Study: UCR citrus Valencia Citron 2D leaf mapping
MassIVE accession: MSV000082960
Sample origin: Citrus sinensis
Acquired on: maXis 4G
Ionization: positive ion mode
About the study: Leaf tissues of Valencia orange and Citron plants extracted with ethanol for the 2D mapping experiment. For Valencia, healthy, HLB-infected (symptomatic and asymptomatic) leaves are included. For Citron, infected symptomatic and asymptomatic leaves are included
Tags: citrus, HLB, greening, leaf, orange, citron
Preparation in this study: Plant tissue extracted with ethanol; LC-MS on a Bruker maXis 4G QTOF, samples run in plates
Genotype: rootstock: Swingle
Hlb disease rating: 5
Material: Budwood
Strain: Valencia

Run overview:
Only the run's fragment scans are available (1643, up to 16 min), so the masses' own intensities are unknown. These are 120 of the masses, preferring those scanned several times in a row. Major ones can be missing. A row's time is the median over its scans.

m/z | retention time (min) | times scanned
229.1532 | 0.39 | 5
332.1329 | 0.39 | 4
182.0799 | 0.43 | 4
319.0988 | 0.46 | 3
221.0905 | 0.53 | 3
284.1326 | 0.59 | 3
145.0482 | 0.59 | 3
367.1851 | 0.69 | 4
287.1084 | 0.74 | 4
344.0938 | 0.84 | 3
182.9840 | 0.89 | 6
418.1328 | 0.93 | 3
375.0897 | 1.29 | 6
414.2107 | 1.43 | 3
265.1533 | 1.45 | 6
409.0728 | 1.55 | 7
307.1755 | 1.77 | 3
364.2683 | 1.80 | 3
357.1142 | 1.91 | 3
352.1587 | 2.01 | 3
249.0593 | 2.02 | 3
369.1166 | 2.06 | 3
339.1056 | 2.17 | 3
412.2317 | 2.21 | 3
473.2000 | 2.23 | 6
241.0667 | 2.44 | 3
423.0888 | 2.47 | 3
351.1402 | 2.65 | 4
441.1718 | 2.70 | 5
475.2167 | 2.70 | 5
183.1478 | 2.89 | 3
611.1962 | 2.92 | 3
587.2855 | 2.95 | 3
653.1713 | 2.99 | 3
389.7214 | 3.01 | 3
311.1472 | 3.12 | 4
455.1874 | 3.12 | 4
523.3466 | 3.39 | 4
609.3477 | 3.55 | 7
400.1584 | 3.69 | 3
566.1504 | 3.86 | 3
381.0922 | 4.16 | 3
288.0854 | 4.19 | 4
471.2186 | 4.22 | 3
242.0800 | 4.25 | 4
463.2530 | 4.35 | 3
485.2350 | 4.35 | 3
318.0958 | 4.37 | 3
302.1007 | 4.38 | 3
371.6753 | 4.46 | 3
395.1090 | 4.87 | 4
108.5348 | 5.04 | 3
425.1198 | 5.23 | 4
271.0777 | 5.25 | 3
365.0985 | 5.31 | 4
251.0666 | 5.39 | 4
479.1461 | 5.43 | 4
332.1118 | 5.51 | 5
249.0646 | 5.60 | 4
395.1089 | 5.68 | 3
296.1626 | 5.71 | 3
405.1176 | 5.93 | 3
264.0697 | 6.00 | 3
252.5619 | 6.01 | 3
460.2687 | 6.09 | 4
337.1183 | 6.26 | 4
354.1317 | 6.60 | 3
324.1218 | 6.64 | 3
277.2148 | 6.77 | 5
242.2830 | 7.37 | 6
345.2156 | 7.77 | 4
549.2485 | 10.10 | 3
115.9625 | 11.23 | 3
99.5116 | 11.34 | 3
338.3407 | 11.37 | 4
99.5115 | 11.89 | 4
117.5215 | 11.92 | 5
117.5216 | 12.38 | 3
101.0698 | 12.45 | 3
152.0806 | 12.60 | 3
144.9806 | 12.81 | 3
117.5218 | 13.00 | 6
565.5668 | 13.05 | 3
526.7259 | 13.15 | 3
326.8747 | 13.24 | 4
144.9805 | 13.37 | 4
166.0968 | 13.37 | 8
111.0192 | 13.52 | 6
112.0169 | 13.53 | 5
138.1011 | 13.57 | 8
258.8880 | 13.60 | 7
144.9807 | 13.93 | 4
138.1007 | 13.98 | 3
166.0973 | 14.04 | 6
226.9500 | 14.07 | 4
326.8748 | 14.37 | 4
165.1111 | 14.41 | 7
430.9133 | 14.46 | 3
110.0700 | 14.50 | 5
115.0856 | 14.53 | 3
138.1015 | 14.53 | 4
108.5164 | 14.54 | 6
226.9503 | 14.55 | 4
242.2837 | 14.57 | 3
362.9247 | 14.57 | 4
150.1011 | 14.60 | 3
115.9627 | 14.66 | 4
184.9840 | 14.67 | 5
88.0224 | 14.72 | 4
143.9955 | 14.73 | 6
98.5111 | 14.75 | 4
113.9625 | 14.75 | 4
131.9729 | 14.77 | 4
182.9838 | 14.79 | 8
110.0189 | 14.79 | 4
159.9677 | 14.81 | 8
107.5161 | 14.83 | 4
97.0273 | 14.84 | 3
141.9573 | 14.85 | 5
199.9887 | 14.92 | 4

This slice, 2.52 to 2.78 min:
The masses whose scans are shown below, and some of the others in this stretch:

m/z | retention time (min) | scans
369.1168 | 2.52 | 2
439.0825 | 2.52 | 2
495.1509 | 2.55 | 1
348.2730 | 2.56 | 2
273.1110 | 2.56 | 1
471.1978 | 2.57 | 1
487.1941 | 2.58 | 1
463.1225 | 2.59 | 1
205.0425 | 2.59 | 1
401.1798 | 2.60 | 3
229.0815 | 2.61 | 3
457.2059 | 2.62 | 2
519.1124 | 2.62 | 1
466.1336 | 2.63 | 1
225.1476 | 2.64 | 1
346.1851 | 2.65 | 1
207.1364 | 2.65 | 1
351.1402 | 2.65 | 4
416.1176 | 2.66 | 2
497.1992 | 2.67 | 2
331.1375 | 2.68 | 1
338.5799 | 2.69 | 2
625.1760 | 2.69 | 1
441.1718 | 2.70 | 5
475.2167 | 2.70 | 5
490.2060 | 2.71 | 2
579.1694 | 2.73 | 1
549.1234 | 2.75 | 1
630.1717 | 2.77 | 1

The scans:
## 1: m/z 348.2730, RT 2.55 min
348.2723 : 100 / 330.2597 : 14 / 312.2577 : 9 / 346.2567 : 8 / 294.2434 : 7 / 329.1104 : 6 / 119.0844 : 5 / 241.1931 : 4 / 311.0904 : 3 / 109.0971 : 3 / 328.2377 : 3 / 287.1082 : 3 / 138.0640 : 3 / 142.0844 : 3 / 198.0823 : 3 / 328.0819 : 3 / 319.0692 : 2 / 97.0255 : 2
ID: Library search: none. No formula scored well. Losses from the precursor: H2O to 330.2597.

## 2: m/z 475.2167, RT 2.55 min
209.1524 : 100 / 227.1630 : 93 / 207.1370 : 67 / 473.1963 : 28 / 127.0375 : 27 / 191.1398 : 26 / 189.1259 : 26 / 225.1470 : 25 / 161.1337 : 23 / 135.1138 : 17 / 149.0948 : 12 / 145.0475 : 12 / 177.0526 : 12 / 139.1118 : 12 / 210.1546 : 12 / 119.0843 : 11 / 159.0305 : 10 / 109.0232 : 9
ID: C22H35O11+; most likely C22H34O11 as [M+H]+. No structure assigned. Estimated probability 0.80.
Annotated peaks: 119.0843 = C9H11+; 127.0375 = C6H7O3+; 139.1118 = C9H15O+; 145.0475 = C6H9O4+; 149.0948 = C10H13O+; 177.0526 = C10H9O3+; 189.1259 = C13H17O+; 191.1398 = C13H19O+; 207.1370 = C13H19O2+; 209.1524 = C13H21O2+; 225.1470 = C13H21O3+; 227.1630 = C13H23O3+

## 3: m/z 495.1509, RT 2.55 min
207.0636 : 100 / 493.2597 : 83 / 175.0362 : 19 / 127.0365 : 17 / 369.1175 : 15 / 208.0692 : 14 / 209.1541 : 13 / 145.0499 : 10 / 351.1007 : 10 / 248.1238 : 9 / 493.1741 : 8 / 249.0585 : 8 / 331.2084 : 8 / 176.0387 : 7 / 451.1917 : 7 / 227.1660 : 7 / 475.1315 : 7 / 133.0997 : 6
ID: Tentative composition C23H27O12+. This scan alone may not settle the call. Estimated probability 0.72.
Possible structures for C23H26O12 [M+H]+ (probability): 0.19 Peruvianoside II, COc1cc(C2CC(=O)c3c(cc(O)cc3OC3OC(CO)C(O)C(O)C3O)O2)cc(OC)c1O; 0.81 none of these
Annotated peaks: 127.0365 = C6H7O3+; 133.0997 = C10H13+; 145.0499 = C6H9O4+; 175.0362 = C10H7O3+; 207.0636 = C11H11O4+; 209.1541 = C13H21O2+; 249.0585 = C9H13O8+; 351.1007 = C17H19O8+; 369.1175 = C17H21O9+

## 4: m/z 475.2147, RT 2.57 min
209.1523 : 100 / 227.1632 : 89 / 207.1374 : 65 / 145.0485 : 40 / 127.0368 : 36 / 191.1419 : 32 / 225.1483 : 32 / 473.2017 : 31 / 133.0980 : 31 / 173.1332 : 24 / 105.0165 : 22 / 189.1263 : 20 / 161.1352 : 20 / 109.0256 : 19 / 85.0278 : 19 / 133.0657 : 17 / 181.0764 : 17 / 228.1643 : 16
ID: Tentative composition C22H35O11+. Estimated probability 0.80.
Annotated peaks: 85.0278 = C4H5O2+; 105.0165 = C3H5O4+; 127.0368 = C6H7O3+; 133.0657 = C9H9O+; 145.0485 = C6H9O4+; 173.1332 = C13H17+; 189.1263 = C13H17O+; 191.1419 = C13H19O+; 207.1374 = C13H19O2+; 209.1523 = C13H21O2+; 225.1483 = C13H21O3+; 227.1632 = C13H23O3+

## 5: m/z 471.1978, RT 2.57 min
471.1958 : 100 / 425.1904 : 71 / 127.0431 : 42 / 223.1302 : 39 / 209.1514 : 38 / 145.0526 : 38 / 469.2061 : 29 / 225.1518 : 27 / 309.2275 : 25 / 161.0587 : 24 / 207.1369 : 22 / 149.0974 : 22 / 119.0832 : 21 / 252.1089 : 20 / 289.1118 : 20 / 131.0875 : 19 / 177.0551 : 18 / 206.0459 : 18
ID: Likely Limonin, CC1(C)OC2CC(=O)OCC23C1CC(=O)C1(C)C3CCC2(C)C(c3ccoc3)OC(=O)C3OC321 (C26H30O8, [M+H]+). This scan alone may not settle the call. Estimated probability 0.71.
Possible structures for C26H30O8 [M+H]+ (probability): 0.71 Limonin, CC1(C)OC2CC(=O)OCC23C1CC(=O)C1(C)C3CCC2(C)C(c3ccoc3)OC(=O)C3OC321; 0.05 CC1(C)OC2CC(=O)OCC23C1CC(=O)C1(C)C3CCC2(C)C(c3ccco3)OC(=O)C3OC321; 0.04 CC1(C)OC2CCC(=O)OC23C1CC(=O)C1(C)C3CCC2(C)C(c3ccoc3)OC(=O)C3OC321; 0.20 none of these
Annotated peaks: 119.0832 = C9H11+; 161.0587 = C10H9O2+; 177.0551 = C10H9O3+; 207.1369 = C13H19O2+; 209.1514 = C13H21O2+; 223.1302 = C13H19O3+; 425.1904 = C25H29O6+ (CH2O2 lost); 471.1958 = precursor

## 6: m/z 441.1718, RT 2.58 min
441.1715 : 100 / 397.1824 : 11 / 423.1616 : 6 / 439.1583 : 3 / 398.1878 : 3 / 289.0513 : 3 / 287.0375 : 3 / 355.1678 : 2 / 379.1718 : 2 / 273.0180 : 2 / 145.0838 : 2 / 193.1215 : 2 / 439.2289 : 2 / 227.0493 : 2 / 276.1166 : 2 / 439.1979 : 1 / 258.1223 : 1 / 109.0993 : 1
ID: Tentative composition C19H30NaO10+. Estimated probability 0.82.
Annotated peaks: 145.0838 = C7H13O3+; 193.1215 = C12H17O2+; 273.0180 = C8H10NaO9+; 355.1678 = C16H28NaO7+ (C3H2O3 lost); 379.1718 = C18H28NaO7+ (CH2O3 lost); 397.1824 = C18H30NaO8+ (CO2 lost); 423.1616 = C19H28NaO9+ (H2O lost); 441.1715 = precursor

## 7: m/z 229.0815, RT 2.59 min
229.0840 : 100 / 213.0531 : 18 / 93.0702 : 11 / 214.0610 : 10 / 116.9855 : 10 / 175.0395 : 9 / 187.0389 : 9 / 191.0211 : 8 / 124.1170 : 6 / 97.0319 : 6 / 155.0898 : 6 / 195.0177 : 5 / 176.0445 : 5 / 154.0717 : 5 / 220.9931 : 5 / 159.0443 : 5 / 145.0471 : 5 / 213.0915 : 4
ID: Tentative composition C12H14NaO3+. This scan alone may not settle the call.

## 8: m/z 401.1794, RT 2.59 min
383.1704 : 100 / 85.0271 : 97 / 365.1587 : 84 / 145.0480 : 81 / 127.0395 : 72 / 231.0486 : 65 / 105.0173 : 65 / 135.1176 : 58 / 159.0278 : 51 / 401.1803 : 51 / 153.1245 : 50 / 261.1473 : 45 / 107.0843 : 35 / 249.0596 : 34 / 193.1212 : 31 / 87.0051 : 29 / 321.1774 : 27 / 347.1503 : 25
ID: C19H29O9+; most likely C19H28O9 as [M+H]+. No structure assigned. This scan alone may not settle the call. Estimated probability 0.84.
Annotated peaks: 85.0271 = C4H5O2+; 87.0051 = C3H3O3+; 105.0173 = C3H5O4+; 107.0843 = C8H11+; 127.0395 = C6H7O3+; 135.1176 = C10H15+; 145.0480 = C6H9O4+; 153.1245 = C10H17O+; 159.0278 = C6H7O5+; 193.1212 = C12H17O2+; 231.0486 = C9H11O7+; 249.0596 = C9H13O8+; 261.1473 = C16H21O3+; 347.1503 = C19H23O6+ (3 H2O lost); 365.1587 = C19H25O7+ (2 H2O lost); 383.1704 = C19H27O8+ (H2O lost); 401.1803 = precursor

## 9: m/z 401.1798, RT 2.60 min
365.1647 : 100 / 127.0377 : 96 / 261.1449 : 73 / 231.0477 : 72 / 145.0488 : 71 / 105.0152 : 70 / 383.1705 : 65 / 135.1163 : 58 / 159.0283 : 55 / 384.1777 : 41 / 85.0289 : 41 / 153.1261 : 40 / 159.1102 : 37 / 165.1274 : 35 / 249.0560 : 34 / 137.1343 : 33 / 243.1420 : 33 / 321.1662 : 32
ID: C19H29O9+; most likely C19H28O9 as [M+H]+. No structure assigned. Estimated probability 0.77.
Annotated peaks: 85.0289 = C4H5O2+; 127.0377 = C6H7O3+; 135.1163 = C10H15+; 145.0488 = C6H9O4+; 153.1261 = C10H17O+; 159.0283 = C6H7O5+; 165.1274 = C11H17O+; 231.0477 = C9H11O7+; 249.0560 = C9H13O8+; 261.1449 = C16H21O3+; 321.1662 = C18H25O5+ (CH4O4 lost); 383.1705 = C19H27O8+ (H2O lost)

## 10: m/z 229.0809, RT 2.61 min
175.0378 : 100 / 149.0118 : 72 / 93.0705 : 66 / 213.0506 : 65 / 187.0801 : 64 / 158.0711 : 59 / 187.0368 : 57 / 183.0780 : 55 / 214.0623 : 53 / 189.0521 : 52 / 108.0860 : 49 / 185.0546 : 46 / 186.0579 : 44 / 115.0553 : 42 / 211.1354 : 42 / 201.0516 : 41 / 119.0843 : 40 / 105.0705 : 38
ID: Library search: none. No formula scored well.

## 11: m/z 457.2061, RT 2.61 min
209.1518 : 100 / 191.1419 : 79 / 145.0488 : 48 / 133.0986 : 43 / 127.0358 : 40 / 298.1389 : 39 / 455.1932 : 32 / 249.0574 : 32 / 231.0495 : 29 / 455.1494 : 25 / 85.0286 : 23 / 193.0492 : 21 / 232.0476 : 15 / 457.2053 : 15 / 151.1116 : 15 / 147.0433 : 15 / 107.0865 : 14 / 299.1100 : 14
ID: Tentative composition C22H33O10+. Estimated probability 0.81.
Annotated peaks: 85.0286 = C4H5O2+; 107.0865 = C8H11+; 133.0986 = C10H13+; 145.0488 = C6H9O4+; 147.0433 = C9H7O2+; 151.1116 = C10H15O+; 191.1419 = C13H19O+; 193.0492 = C10H9O4+; 209.1518 = C13H21O2+; 231.0495 = C9H11O7+; 249.0574 = C9H13O8+; 299.1100 = C14H19O7+; 457.2053 = precursor

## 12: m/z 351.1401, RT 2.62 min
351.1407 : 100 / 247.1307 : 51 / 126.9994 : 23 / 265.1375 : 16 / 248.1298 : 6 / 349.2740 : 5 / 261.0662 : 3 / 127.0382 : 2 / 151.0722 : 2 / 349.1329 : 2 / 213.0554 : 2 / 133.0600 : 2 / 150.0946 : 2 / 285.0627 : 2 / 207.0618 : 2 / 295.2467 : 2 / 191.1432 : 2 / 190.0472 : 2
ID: C16H24NaO7+; most likely C16H24O7 as [M+Na]+. No structure assigned. Estimated probability 0.84.
Annotated peaks: 126.9994 = C3H4NaO4+; 127.0382 = C6H7O3+; 265.1375 = C13H22NaO4+ (C3H2O3 lost); 351.1407 = precursor

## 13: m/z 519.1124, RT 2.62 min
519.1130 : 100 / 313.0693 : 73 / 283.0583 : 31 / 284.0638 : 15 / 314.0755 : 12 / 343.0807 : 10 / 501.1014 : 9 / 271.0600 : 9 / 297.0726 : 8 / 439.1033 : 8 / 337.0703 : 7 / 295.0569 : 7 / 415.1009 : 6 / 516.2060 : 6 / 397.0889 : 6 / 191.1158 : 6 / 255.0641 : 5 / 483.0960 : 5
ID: C24H23O13+; most likely C24H22O13 as [M+H]+. No structure assigned. Estimated probability 0.93.
Annotated peaks: 255.0641 = C15H11O4+; 271.0600 = C15H11O5+; 283.0583 = C16H11O5+; 295.0569 = C17H11O5+; 297.0726 = C17H13O5+; 313.0693 = C17H13O6+; 343.0807 = C18H15O7+; 397.0889 = C21H17O8+; 415.1009 = C21H19O9+; 439.1033 = C23H19O9+ (CH4O4 lost); 501.1014 = C24H21O12+ (H2O lost); 519.1130 = precursor

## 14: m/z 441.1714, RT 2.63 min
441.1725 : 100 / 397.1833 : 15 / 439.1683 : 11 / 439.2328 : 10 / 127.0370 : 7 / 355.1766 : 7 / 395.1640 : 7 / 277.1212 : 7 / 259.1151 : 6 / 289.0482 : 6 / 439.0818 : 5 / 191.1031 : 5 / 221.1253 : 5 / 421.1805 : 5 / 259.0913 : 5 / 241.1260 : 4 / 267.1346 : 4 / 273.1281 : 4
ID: Tentative composition C19H30NaO10+. Estimated probability 0.54.
Annotated peaks: 241.1260 = C9H21O7+; 259.0913 = C13H16NaO4+; 277.1212 = C10H22NaO7+; 289.0482 = C9H14NaO9+; 355.1766 = C18H27O7+ (CH3NaO3 lost); 395.1640 = C18H28NaO8+ (CH2O2 lost); 397.1833 = C18H30NaO8+ (CO2 lost); 441.1725 = precursor

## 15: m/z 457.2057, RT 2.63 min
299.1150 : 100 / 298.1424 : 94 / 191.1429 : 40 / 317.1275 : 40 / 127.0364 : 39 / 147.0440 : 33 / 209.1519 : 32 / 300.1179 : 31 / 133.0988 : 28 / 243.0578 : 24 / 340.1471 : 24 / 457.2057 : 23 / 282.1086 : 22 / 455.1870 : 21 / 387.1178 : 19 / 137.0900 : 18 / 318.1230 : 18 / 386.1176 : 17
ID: Tentative composition C22H33O10+. This scan alone may not settle the call. Estimated probability 0.79.
Annotated peaks: 127.0364 = C6H7O3+; 133.0988 = C10H13+; 147.0440 = C9H7O2+; 191.1429 = C13H19O+; 209.1519 = C13H21O2+; 457.2057 = precursor

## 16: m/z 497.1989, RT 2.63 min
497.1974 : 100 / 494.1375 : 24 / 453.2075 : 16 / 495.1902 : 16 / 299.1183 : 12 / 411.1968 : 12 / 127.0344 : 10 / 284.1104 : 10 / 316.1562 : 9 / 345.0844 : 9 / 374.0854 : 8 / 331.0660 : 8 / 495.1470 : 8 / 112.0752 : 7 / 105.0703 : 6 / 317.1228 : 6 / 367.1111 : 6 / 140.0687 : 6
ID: Comes out with scan 2, and together they fit one molecule, C22H34O11, as [M+H]+ there and [M+Na]+ here. So this ion is probably C22H34NaO11+.

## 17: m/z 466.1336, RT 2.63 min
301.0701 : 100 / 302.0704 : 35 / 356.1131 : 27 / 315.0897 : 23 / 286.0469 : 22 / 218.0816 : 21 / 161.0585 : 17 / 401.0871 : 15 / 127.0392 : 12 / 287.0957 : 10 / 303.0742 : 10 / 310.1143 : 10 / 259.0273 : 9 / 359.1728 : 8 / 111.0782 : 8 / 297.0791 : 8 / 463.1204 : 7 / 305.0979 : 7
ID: Tentative composition C21H24NO11+. Estimated probability 0.87. Class: Flavonoids.
Annotated peaks: 111.0782 = C7H11O+; 127.0392 = C6H7O3+; 161.0585 = C10H9O2+; 218.0816 = C12H12NO3+; 259.0273 = C6H11O11+; 297.0791 = C10H17O10+; 301.0701 = C16H13O6+; 302.0704 = C8H16NO11+; 305.0979 = C16H17O6+; 401.0871 = C20H17O9+

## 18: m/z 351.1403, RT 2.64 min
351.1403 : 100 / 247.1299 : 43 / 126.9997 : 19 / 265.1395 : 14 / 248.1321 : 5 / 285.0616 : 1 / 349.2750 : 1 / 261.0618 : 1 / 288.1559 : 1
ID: C16H24NaO7+; most likely C16H24O7 as [M+Na]+. No structure assigned. Estimated probability 0.88.
Annotated peaks: 126.9997 = C3H4NaO4+; 265.1395 = C13H22NaO4+ (C3H2O3 lost); 351.1403 = precursor

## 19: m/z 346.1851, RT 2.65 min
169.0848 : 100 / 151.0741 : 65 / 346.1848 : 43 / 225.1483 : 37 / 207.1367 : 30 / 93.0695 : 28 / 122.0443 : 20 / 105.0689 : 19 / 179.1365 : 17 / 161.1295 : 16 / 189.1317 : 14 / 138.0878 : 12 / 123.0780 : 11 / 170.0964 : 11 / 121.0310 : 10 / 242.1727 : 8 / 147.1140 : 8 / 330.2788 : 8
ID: Appears at about the same time as scan 12, and together they fit one molecule, C16H24O7, as [M+Na]+ there and [M+NH4]+ here. So this ion is probably C16H28NO7+.
Annotated peaks: 93.0695 = C7H9+; 105.0689 = C8H9+; 122.0443 = C3H8NO4+; 123.0780 = C8H11O+; 147.1140 = C11H15+; 151.0741 = C9H11O2+; 161.1295 = C12H17+; 169.0848 = C9H13O3+; 170.0964 = C12H12N+; 207.1367 = C13H19O2+; 225.1483 = C13H21O3+; 242.1727 = C13H24NO3+; 346.1848 = precursor

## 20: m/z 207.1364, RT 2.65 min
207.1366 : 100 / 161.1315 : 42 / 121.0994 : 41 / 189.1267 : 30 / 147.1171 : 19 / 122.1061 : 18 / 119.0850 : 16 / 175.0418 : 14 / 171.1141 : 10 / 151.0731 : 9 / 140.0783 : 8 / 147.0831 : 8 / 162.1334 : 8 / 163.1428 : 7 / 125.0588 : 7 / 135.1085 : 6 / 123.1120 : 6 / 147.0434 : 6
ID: Composition C13H19O2+; not identified further. Estimated probability 0.99.
Annotated peaks: 119.0850 = C9H11+ (C4H8O2 lost); 121.0994 = C9H13+ (C4H6O2 lost); 125.0588 = C7H9O2+ (C6H10 lost); 147.1171 = C11H15+ (C2H4O2 lost); 151.0731 = C9H11O2+ (C4H8 lost); 161.1315 = C12H17+ (CH2O2 lost); 171.1141 = C13H15+ (2 H2O lost); 189.1267 = C13H17O+ (H2O lost); 207.1366 = precursor

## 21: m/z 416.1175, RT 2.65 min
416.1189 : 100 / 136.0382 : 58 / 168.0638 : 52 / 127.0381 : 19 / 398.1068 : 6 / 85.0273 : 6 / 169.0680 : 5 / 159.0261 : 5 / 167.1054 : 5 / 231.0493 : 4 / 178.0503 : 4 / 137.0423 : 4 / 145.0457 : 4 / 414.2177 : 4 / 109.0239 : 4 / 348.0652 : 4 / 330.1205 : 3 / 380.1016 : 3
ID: C17H22NO11+; most likely C17H21NO11 as [M+H]+. No structure assigned. Estimated probability 0.97.
Annotated peaks: 85.0273 = C4H5O2+; 127.0381 = C6H7O3+; 136.0382 = C7H6NO2+; 159.0261 = C6H7O5+; 167.1054 = C10H15O2+; 168.0638 = C8H10NO3+; 178.0503 = C9H8NO3+; 231.0493 = C9H11O7+; 398.1068 = C17H20NO10+ (H2O lost); 416.1189 = precursor

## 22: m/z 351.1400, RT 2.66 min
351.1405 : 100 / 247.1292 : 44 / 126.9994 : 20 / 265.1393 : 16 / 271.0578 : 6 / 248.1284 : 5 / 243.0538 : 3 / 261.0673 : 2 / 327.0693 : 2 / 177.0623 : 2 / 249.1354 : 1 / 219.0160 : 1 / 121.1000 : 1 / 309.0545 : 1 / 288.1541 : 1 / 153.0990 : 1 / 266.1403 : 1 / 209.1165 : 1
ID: C16H24NaO7+; most likely C16H24O7 as [M+Na]+. No structure assigned. Estimated probability 0.85.
Annotated peaks: 126.9994 = C3H4NaO4+; 265.1393 = C13H22NaO4+ (C3H2O3 lost); 351.1405 = precursor

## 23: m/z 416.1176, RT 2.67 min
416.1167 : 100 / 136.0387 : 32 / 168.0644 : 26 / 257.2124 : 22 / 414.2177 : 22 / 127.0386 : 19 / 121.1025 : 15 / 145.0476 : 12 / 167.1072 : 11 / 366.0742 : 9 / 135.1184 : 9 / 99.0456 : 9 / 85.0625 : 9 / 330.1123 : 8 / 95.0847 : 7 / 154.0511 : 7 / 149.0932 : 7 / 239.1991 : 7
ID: C17H22NO11+; most likely C17H21NO11 as [M+H]+. No structure assigned. This scan alone may not settle the call. Estimated probability 0.92.
Annotated peaks: 85.0625 = C5H9O+; 95.0847 = C7H11+; 127.0386 = C6H7O3+; 136.0387 = C7H6NO2+; 145.0476 = C6H9O4+; 149.0932 = C10H13O+; 167.1072 = C10H15O2+; 168.0644 = C8H10NO3+; 416.1167 = precursor

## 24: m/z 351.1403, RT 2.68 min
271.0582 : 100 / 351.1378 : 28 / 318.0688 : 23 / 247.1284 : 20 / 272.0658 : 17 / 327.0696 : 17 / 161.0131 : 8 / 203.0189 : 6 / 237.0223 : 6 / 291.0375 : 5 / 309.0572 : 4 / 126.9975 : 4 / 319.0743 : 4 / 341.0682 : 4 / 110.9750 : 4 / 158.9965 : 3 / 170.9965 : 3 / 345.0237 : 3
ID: Tentative composition C16H24NaO7+. Estimated probability 0.65.
Annotated peaks: 126.9975 = C3H4NaO4+; 203.0189 = C7H7O7+; 351.1378 = precursor

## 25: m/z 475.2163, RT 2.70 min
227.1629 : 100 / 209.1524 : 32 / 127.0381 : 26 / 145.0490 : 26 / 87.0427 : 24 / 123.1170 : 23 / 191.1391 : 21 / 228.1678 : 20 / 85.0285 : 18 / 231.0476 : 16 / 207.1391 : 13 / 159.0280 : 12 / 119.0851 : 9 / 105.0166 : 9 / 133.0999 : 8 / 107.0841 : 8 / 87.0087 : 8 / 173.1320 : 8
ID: C22H35O11+; most likely C22H34O11 as [M+H]+. No structure assigned. Estimated probability 0.86.
Annotated peaks: 85.0285 = C4H5O2+; 87.0087 = C3H3O3+; 87.0427 = C4H7O2+; 105.0166 = C3H5O4+; 107.0841 = C8H11+; 119.0851 = C9H11+; 123.1170 = C9H15+; 127.0381 = C6H7O3+; 133.0999 = C10H13+; 145.0490 = C6H9O4+; 159.0280 = C6H7O5+; 173.1320 = C13H17+; 209.1524 = C13H21O2+; 227.1629 = C13H23O3+; 231.0476 = C9H11O7+

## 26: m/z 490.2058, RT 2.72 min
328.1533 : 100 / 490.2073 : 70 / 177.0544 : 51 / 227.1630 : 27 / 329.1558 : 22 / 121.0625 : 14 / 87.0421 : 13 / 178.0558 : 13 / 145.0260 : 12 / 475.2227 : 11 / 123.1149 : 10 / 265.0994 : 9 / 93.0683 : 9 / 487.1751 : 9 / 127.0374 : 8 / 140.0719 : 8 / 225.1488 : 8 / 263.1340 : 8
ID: C25H32NO9+; most likely C25H31NO9 as [M+H]+. No structure assigned. Estimated probability 0.91.
Annotated peaks: 87.0421 = C4H7O2+; 93.0683 = C7H9+; 121.0625 = C8H9O+; 123.1149 = C9H15+; 127.0374 = C6H7O3+; 145.0260 = C9H5O2+; 177.0544 = C10H9O3+; 225.1488 = C13H21O3+; 227.1630 = C13H23O3+; 265.0994 = C21H13+; 328.1533 = C19H22NO4+; 490.2073 = precursor

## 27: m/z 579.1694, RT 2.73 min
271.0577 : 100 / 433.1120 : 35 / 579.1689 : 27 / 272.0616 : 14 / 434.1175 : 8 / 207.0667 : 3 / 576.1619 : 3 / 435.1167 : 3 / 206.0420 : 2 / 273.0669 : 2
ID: Tentatively Isorhoifolin, CC1OC(OCC2OC(Oc3cc(O)c4c(=O)cc(-c5ccc(O)cc5)oc4c3)C(O)C(O)C2O)C(O)C(O)C1O or a related isomer (C27H30O14, [M+H]+). Estimated probability 0.66.
Annotated peaks: 271.0577 = C15H11O5+; 433.1120 = C21H21O10+; 579.1689 = precursor

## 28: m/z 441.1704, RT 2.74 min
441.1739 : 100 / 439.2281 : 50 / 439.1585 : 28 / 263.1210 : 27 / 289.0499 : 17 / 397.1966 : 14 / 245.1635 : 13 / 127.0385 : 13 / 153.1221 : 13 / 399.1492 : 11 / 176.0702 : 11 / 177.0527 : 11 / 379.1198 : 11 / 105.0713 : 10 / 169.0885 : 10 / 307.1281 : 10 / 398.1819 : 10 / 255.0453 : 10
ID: Tentative composition C19H30NaO10+. This scan alone may not settle the call.

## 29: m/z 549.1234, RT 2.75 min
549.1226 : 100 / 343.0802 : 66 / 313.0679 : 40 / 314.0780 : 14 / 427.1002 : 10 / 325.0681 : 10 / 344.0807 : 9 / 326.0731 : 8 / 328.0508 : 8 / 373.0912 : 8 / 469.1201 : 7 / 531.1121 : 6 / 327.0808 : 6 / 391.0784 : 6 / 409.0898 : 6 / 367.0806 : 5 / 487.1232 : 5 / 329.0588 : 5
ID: C25H25O14+; most likely C25H24O14 as [M+H]+. No structure assigned. Estimated probability 0.96.
Annotated peaks: 313.0679 = C17H13O6+; 325.0681 = C18H13O6+; 327.0808 = C18H15O6+; 343.0802 = C18H15O7+; 373.0912 = C19H17O8+; 391.0784 = C22H15O7+; 487.1232 = C24H23O11+ (CH2O3 lost); 531.1121 = C25H23O13+ (H2O lost); 549.1226 = precursor

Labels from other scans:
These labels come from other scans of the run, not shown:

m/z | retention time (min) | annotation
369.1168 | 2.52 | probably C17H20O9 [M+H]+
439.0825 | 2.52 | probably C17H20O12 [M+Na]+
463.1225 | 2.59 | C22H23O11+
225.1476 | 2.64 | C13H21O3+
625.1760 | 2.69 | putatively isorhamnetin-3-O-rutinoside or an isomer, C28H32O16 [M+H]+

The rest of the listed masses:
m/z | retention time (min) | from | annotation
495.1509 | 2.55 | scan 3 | tentatively C23H27O12+
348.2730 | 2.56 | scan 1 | unknown
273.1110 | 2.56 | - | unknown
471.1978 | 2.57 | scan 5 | likely Limonin, C26H30O8 [M+H]+
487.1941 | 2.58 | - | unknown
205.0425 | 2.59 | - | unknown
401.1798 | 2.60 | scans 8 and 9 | probably C19H28O9 [M+H]+
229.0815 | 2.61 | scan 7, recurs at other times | tentatively C12H14NaO3+ (perhaps background, or a peak's tail)
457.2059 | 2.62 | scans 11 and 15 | tentatively C22H33O10+
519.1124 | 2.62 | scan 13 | probably C24H22O13 [M+H]+
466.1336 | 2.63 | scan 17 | tentatively C21H24NO11+
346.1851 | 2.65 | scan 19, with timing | probably [M+NH4]+ of the molecule that gives 351.1402 (C16H24O7)
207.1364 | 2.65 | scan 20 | C13H19O2+
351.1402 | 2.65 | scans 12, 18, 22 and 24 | probably C16H24O7 [M+Na]+
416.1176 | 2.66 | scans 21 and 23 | probably C17H21NO11 [M+H]+
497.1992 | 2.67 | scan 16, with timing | probably [M+Na]+ of the molecule that gives 475.2167 (C22H34O11)
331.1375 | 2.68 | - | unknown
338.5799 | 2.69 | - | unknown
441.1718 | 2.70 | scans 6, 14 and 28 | tentatively C19H30NaO10+
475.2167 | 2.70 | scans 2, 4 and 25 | probably C22H34O11 [M+H]+
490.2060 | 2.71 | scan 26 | probably C25H31NO9 [M+H]+
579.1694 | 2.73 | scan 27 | tentatively Isorhoifolin or an isomer, C27H30O14 [M+H]+
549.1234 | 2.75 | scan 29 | probably C25H24O14 [M+H]+
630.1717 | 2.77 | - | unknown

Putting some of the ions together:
- At 2.65 min, 2 masses probably come from one molecule, C16H24O7: 351.1402 [M+Na]+ and 346.1851 [M+NH4]+.
- At 2.70 min, 2 masses probably come from one molecule, C22H34O11: 475.2167 [M+H]+ and 497.1992 [M+Na]+.